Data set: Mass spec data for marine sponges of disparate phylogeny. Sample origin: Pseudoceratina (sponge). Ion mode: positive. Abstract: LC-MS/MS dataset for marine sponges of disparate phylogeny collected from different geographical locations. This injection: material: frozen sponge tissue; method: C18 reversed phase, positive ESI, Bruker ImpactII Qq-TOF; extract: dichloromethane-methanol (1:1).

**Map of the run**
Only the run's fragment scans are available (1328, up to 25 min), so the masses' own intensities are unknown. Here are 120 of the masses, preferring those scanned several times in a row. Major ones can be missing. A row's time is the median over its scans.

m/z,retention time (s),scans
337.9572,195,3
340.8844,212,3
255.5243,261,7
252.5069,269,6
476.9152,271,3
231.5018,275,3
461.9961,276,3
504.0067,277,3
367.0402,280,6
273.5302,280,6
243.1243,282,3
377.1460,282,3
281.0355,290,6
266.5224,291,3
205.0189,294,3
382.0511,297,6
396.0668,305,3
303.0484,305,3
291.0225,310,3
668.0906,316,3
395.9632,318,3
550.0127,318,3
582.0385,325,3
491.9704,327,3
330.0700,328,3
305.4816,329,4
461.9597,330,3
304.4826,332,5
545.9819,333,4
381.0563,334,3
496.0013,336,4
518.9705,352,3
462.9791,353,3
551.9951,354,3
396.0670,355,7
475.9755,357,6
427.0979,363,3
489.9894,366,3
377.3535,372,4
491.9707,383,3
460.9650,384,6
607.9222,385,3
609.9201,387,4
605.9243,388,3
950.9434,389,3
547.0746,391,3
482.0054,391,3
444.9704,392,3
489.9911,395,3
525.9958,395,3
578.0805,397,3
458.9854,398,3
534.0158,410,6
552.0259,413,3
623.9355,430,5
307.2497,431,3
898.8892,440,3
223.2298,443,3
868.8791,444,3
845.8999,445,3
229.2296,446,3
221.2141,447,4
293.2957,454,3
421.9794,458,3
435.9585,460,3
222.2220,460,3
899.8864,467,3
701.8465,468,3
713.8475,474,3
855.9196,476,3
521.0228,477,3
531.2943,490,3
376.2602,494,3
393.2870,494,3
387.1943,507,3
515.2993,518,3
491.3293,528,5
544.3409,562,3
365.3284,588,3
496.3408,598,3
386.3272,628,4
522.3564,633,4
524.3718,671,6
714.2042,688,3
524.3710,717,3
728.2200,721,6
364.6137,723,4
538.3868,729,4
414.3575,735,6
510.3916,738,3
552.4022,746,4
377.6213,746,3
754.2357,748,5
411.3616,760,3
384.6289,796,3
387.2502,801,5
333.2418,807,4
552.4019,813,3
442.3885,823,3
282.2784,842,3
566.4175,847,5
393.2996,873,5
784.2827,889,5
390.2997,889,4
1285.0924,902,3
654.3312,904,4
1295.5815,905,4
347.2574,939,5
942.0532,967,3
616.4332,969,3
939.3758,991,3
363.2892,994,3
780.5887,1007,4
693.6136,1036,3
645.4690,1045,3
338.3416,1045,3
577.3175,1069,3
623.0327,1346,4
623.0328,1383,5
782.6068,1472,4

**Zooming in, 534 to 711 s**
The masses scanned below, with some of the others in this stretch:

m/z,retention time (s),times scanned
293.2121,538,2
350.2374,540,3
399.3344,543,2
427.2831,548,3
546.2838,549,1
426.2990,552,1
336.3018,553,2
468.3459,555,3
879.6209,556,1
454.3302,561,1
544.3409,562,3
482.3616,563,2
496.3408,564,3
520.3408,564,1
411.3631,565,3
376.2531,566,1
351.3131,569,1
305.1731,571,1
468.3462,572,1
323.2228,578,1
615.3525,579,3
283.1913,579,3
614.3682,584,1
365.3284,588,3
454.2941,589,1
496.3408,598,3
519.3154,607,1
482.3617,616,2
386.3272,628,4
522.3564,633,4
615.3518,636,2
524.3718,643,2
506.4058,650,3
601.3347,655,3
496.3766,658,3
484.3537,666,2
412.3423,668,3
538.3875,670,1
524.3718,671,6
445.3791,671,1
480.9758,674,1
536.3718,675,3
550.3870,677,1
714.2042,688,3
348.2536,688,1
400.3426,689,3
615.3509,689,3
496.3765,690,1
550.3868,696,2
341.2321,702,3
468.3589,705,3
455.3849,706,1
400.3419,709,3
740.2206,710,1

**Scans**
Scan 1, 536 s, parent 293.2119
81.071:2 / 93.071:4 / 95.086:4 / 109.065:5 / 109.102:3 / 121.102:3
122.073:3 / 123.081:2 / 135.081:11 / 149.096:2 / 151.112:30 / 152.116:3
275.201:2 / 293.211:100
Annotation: Best ion formula, uncertain: C18H29O3+. This scan alone may not settle the call. Confidence 0.86.
Annotated peaks: 81.071 C6H9+ | 93.071 C7H9+ | 95.086 C7H11+ | 109.065 C7H9O+ | 109.102 C8H13+ | 121.102 C9H13+ | 123.081 C8H11O+ | 135.081 C9H11O+ | 149.096 C10H13O+ | 151.112 C10H15O+ | 275.201 C18H27O2+ | 293.211 C18H29O3+ (precursor)

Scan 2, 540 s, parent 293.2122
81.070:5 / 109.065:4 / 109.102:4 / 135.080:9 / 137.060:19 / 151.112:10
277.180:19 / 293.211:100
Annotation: Best ion formula, uncertain: C18H29O3+. Confidence 0.62.
Annotated peaks: 81.070 C6H9+ | 109.065 C7H9O+ | 109.102 C8H13+ | 135.080 C9H11O+ | 137.060 C8H9O2+ | 151.112 C10H15O+ | 277.180 C17H25O3+ | 293.211 C18H29O3+ (precursor)

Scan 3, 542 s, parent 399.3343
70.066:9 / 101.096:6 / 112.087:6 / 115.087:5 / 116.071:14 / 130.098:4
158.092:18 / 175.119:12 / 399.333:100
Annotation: C21H43N4O3+; most likely C21H42N4O3 as [M+H]+. No structure assigned. Confidence 0.98. Class: Carboxylic acids and derivatives.
Annotated peaks: 70.066 C4H8N+ | 101.096 C6H13O+ | 112.087 C5H10N3+ | 115.087 C5H11N2O+ | 116.071 C5H10NO2+ | 130.098 C5H12N3O+ | 158.092 C6H12N3O2+ | 175.119 C6H15N4O2+ | 399.333 C21H43N4O3+ (precursor)

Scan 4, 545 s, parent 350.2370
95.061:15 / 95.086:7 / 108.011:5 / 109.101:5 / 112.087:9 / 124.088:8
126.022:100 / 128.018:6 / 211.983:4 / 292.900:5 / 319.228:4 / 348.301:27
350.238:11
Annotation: C17H36NO4S+; most likely C17H35NO4S as [M+H]+. No structure assigned. Confidence 0.99. Class: Fatty Acyls.
Annotated peaks: 95.086 C7H11+ | 108.011 C2H6NO2S+ | 109.101 C8H13+ | 126.022 C2H8NO3S+ | 350.238 C17H36NO4S+ (precursor)
Candidates for C17H35NO4S [M+H]+, with the chance of each: 11% 2-(pentadecanoylamino)ethanesulfonic acid, CCCCCCCCCCCCCCC(=O)NCCS(=O)(=O)O (in silico) | 89% something else

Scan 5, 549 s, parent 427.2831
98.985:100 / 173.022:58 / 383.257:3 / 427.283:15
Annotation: The ion is C26H36N4Na+. Another ion of the same compound would help confirm this. Much of the strong signal is not assigned to this ion.

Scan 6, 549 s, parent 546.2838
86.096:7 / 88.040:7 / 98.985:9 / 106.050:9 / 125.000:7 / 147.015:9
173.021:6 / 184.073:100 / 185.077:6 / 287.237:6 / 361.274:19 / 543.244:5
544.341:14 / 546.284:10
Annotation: Likely the lipid LPS 20:4 (C26H44NO9P, [M+H]+). Confidence 0.88.
Annotated peaks: 86.096 C5H12N+ | 88.040 C3H6NO2+ | 98.985 H4O4P+ | 106.050 C3H8NO3+ | 125.000 C2H6O4P+ | 173.021 C3H10O6P+ | 184.073 C5H15NO4P+ | 287.237 C20H31O+ | 361.274 C23H37O3+ | 546.284 C26H45NO9P+ (precursor)

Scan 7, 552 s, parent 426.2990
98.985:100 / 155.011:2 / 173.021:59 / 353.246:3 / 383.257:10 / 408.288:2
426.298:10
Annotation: The ion is C20H45NO6P+. Confidence 0.99. Class: Glycerophospholipids.
Annotated peaks: 98.985 H4O4P+ | 173.021 C3H10O6P+ | 383.257 C18H40O6P+ | 426.298 C20H45NO6P+ (precursor)

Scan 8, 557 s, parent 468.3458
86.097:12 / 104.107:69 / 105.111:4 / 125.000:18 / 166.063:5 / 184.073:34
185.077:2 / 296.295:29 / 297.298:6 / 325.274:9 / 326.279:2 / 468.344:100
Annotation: Likely the lipid LPC O-15:0 (C23H50NO6P, [M+H]+). Confidence 0.80.
Annotated peaks: 86.097 C5H12N+ | 104.107 C5H14NO+ | 125.000 C2H6O4P+ | 166.063 C5H13NO3P+ | 184.073 C5H15NO4P+ | 296.295 C19H38NO+ | 325.274 C20H37O3+ | 468.344 C23H51NO6P+ (precursor)

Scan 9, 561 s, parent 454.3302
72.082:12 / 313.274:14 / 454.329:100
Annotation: C22H49NO6P+; most likely C22H48NO6P as [M+H]+. No structure assigned. Confidence 0.88. Class: Glycerophospholipids. This scan alone may not settle the call.
Annotated peaks: 72.082 C4H10N+ | 313.274 C19H37O3+ | 454.329 C22H49NO6P+ (precursor)
Candidates for C22H48NO6P [M+H]+, with the chance of each: 17% CCCCCCCCCCCCCCCCOCC(O)COP(=O)(O)OCCNC | 83% something else

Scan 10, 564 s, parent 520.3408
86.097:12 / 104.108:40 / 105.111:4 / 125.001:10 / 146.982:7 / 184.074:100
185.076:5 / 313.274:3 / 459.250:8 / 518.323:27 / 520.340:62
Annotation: C26H51NO7P+; most likely C26H50NO7P as [M+H]+. No structure assigned. Confidence 0.94. Class: Glycerophospholipids.
Annotated peaks: 86.097 C5H12N+ | 104.108 C5H14NO+ | 125.001 C2H6O4P+ | 184.074 C5H15NO4P+ | 520.340 C26H51NO7P+ (precursor)

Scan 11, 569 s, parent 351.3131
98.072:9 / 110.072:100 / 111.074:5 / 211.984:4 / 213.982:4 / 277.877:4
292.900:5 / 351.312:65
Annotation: Best ion formula, uncertain: C20H39N4O+. Confidence 0.70.
Annotated peaks: 98.072 C4H8N3+ | 110.072 C5H8N3+ | 351.312 C20H39N4O+ (precursor)

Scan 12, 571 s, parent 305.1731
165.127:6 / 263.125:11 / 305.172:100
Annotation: Best ion formula, uncertain: C16H26NaO4+. This scan alone may not settle the call. Confidence 0.80.
Annotated peaks: 165.127 C11H17O+ | 263.125 C13H20NaO4+ | 305.172 C16H26NaO4+ (precursor)

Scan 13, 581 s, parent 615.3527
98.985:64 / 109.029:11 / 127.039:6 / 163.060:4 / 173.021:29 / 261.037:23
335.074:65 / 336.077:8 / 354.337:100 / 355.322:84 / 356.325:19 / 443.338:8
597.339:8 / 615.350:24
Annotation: The ion is C28H56O12P+. Confidence 0.97. Class: Glycerophospholipids.
Annotated peaks: 98.985 H4O4P+ | 109.029 C6H5O2+ | 127.039 C6H7O3+ | 163.060 C6H11O5+ | 173.021 C3H10O6P+ | 261.037 C6H14O9P+ | 355.322 C22H43O3+ | 443.338 C25H47O6+ | 597.339 C28H54O11P+ | 615.350 C28H56O12P+ (precursor)

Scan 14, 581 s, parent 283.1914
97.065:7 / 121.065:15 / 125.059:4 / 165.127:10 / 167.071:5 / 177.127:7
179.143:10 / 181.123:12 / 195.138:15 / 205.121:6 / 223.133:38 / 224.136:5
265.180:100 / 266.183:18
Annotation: C16H27O4+; most likely C16H26O4 as [M+H]+. No structure assigned. Confidence 0.96.
Annotated peaks: 97.065 C6H9O+ | 121.065 C8H9O+ | 165.127 C11H17O+ | 167.071 C9H11O3+ | 177.127 C12H17O+ | 179.143 C12H19O+ | 181.123 C11H17O2+ | 195.138 C12H19O2+ | 205.121 C13H17O2+ | 223.133 C13H19O3+ | 265.180 C16H25O3+

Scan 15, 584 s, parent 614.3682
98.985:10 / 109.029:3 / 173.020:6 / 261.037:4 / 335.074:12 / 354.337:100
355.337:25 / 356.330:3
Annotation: Candidate ion formulas, none certain: C33H53NNaO8+ 0.17. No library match.

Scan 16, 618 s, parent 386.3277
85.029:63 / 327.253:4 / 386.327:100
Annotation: The ion is C22H44NO4+. Confidence 0.99. Class: Fatty Acyls.
Annotated peaks: 85.029 C4H5O2+ | 327.253 C19H35O4+ | 386.327 C22H44NO4+ (precursor)

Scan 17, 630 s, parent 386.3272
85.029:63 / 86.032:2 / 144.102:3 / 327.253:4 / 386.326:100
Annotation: Lipid: CAR 15:0 (C22H43NO4, [M+H]+). Branching and the place of the chain on the backbone are not determined.
Annotated peaks: 85.029 C4H5O2+ | 144.102 C7H14NO2+ | 327.253 C19H35O4+ | 386.326 C22H44NO4+ (precursor)

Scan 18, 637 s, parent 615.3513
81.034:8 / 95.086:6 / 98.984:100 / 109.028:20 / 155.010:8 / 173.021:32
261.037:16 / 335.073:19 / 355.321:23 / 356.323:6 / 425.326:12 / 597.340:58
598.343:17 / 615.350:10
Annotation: C28H56O12P+; most likely C28H55O12P as [M+H]+. No structure assigned. Confidence 0.96. Class: Glycerophospholipids.
Annotated peaks: 81.034 C5H5O+ | 95.086 C7H11+ | 98.984 H4O4P+ | 109.028 C6H5O2+ | 155.010 C3H8O5P+ | 173.021 C3H10O6P+ | 261.037 C6H14O9P+ | 355.321 C22H43O3+ | 425.326 C25H45O5+ | 597.340 C28H54O11P+ | 615.350 C28H56O12P+ (precursor)

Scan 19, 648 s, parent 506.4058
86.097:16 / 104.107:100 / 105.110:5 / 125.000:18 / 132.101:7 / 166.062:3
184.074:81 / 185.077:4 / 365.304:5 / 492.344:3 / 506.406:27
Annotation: By mass alone: 104.107 C5H14NO+, 86.097 C5H12N+. Commonly read as 104.107 (choline), though other structures fit. Formula: undetermined. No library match.

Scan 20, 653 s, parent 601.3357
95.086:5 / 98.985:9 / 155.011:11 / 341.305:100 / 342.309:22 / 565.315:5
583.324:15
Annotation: Likely the lipid LPI 18:0 (C27H53O12P, [M+H]+). Confidence 0.84.
Annotated peaks: 95.086 C7H11+ | 98.985 H4O4P+ | 155.011 C3H8O5P+ | 341.305 C21H41O3+ | 565.315 C27H50O10P+ | 583.324 C27H52O11P+

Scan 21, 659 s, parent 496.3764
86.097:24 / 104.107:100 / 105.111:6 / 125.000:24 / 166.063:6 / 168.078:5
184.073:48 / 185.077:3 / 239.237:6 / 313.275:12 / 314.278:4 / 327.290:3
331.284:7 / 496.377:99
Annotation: Likely the lipid LPC O-17:0 (C25H54NO6P, [M+H]+). Confidence 0.77.
Annotated peaks: 86.097 C5H12N+ | 104.107 C5H14NO+ | 125.000 C2H6O4P+ | 166.063 C5H13NO3P+ | 168.078 C5H15NO3P+ | 184.073 C5H15NO4P+ | 239.237 C16H31O+ | 313.275 C19H37O3+ | 496.377 C25H55NO6P+ (precursor)

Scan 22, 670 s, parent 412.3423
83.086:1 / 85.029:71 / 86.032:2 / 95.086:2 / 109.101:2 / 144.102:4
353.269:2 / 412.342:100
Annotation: [M+H]+ of CAR 17:1, C24H45NO4 (rule-based lipid annotation). Double-bond position and branching are not determined.
Annotated peaks: 85.029 C4H5O2+ | 144.102 C7H14NO2+ | 412.342 C24H46NO4+ (precursor)

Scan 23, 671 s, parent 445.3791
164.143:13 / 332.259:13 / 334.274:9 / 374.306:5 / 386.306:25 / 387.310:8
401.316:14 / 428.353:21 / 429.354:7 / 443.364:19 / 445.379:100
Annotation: Best ion formula, uncertain: C28H49N2O2+. Confidence 0.76.
Annotated peaks: 164.143 C11H18N+ | 332.259 C21H34NO2+ | 334.274 C21H36NO2+ | 374.306 C24H40NO2+ | 386.306 C25H40NO2+ | 401.316 C25H41N2O2+ | 428.353 C28H46NO2+ | 445.379 C28H49N2O2+ (precursor)

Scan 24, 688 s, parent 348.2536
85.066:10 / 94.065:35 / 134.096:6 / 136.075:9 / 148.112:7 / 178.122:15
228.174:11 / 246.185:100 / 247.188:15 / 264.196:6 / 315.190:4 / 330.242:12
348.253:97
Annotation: The ion is C21H34NO3+. Confidence 1.00.
Annotated peaks: 85.066 C5H9O+ | 94.065 C6H8N+ | 134.096 C9H12N+ | 136.075 C8H10NO+ | 148.112 C10H14N+ | 178.122 C11H16NO+ | 228.174 C16H22N+ | 246.185 C16H24NO+ | 264.196 C16H26NO2+ | 330.242 C21H32NO2+ | 348.253 C21H34NO3+ (precursor)

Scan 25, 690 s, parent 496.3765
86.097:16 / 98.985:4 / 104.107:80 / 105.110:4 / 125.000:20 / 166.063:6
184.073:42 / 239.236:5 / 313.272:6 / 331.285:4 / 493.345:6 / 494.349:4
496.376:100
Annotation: Likely the lipid LPC O-17:0 (C25H54NO6P, [M+H]+). Confidence 0.78.
Annotated peaks: 86.097 C5H12N+ | 98.985 H4O4P+ | 104.107 C5H14NO+ | 125.000 C2H6O4P+ | 166.063 C5H13NO3P+ | 184.073 C5H15NO4P+ | 239.236 C16H31O+ | 313.272 C19H37O3+ | 496.376 C25H55NO6P+ (precursor)

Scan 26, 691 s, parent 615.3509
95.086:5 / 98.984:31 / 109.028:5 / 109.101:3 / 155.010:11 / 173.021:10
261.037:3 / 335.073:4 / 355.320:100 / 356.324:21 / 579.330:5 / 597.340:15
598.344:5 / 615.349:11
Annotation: C28H56O12P+; most likely C28H55O12P as [M+H]+. No structure assigned. Confidence 0.95. Class: Glycerophospholipids.
Annotated peaks: 95.086 C7H11+ | 98.984 H4O4P+ | 109.028 C6H5O2+ | 155.010 C3H8O5P+ | 173.021 C3H10O6P+ | 355.320 C22H43O3+ | 579.330 C28H52O10P+ | 597.340 C28H54O11P+ | 615.349 C28H56O12P+ (precursor)

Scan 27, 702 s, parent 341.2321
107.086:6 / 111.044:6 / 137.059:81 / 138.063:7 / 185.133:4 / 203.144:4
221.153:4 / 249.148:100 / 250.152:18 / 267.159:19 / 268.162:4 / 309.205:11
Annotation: Mass differences fit CH4O to 309.205. By mass alone: 107.086 C8H11+. Formula: undetermined. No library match.

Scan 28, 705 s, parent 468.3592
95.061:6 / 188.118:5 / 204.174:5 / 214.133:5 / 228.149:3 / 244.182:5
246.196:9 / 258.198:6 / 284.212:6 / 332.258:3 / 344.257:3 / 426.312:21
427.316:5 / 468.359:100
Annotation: Mass differences fit C3H6 to 426.312. By mass alone: 95.061 C5H7N2+. Candidate ion formulas, none certain: C29H46N3O2+ 0.45. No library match.

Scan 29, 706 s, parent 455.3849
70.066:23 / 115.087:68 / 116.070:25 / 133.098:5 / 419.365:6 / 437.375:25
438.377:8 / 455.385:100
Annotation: C26H51N2O4+; most likely C26H50N2O4 as [M+H]+. No structure assigned. Confidence 0.91.
Annotated peaks: 70.066 C4H8N+ | 115.087 C5H11N2O+ | 116.070 C5H10NO2+ | 133.098 C5H13N2O2+ | 419.365 C26H47N2O2+ | 437.375 C26H49N2O3+ | 455.385 C26H51N2O4+ (precursor)

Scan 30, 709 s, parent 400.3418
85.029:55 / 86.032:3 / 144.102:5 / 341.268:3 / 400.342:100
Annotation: Lipid: CAR 16:0 (C23H45NO4, [M+H]+).
Annotated peaks: 85.029 C4H5O2+ | 144.102 C7H14NO2+ | 341.268 C20H37O4+ | 400.342 C23H46NO4+ (precursor)

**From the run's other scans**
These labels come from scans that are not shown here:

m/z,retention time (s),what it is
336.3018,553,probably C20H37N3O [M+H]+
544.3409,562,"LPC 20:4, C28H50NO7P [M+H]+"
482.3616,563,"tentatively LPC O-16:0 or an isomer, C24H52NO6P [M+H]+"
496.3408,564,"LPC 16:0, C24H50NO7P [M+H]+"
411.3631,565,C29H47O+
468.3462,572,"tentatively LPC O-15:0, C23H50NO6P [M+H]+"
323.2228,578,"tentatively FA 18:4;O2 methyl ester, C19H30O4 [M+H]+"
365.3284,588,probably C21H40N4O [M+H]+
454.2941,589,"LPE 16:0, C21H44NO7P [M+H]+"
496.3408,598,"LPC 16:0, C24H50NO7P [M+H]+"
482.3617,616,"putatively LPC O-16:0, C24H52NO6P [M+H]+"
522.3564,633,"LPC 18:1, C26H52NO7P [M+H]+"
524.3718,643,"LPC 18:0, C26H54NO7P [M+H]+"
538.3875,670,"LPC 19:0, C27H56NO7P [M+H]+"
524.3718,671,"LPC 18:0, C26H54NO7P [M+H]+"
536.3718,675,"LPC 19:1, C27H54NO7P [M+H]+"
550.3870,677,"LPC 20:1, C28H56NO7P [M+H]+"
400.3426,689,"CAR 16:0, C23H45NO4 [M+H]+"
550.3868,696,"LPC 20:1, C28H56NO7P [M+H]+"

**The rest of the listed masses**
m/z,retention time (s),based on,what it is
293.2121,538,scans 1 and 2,tentatively C18H29O3+
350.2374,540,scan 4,probably C17H35NO4S [M+H]+
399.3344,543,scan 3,probably C21H42N4O3 [M+H]+
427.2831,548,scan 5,probably C26H36N4Na+ (the spectrum may be mixed)
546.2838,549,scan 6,"likely LPS 20:4, C26H44NO9P [M+H]+"
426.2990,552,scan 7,C20H45NO6P+
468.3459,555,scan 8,"likely LPC O-15:0, C23H50NO6P [M+H]+"
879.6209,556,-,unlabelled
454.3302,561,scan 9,probably C22H48NO6P [M+H]+
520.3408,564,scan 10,probably C26H50NO7P [M+H]+
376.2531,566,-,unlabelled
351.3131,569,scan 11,tentatively C20H39N4O+
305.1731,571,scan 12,tentatively C16H26NaO4+
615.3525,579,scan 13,C28H56O12P+
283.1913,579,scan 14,probably C16H26O4 [M+H]+
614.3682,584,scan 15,unlabelled
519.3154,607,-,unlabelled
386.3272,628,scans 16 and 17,"CAR 15:0, C22H43NO4 [M+H]+"
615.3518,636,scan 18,probably C28H55O12P [M+H]+
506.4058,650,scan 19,unlabelled
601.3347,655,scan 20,"likely LPI 18:0, C27H53O12P [M+H]+"
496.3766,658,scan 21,"likely LPC O-17:0, C25H54NO6P [M+H]+"
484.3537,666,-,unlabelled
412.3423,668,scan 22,"CAR 17:1, C24H45NO4 [M+H]+"
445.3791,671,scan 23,tentatively C28H49N2O2+
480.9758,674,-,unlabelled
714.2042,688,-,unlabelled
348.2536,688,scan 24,C21H34NO3+
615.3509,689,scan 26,probably C28H55O12P [M+H]+
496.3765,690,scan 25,"likely LPC O-17:0, C25H54NO6P [M+H]+"
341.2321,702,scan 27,unlabelled
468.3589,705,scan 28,unlabelled
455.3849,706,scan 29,probably C26H50N2O4 [M+H]+
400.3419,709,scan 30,"CAR 16:0, C23H45NO4 [M+H]+"
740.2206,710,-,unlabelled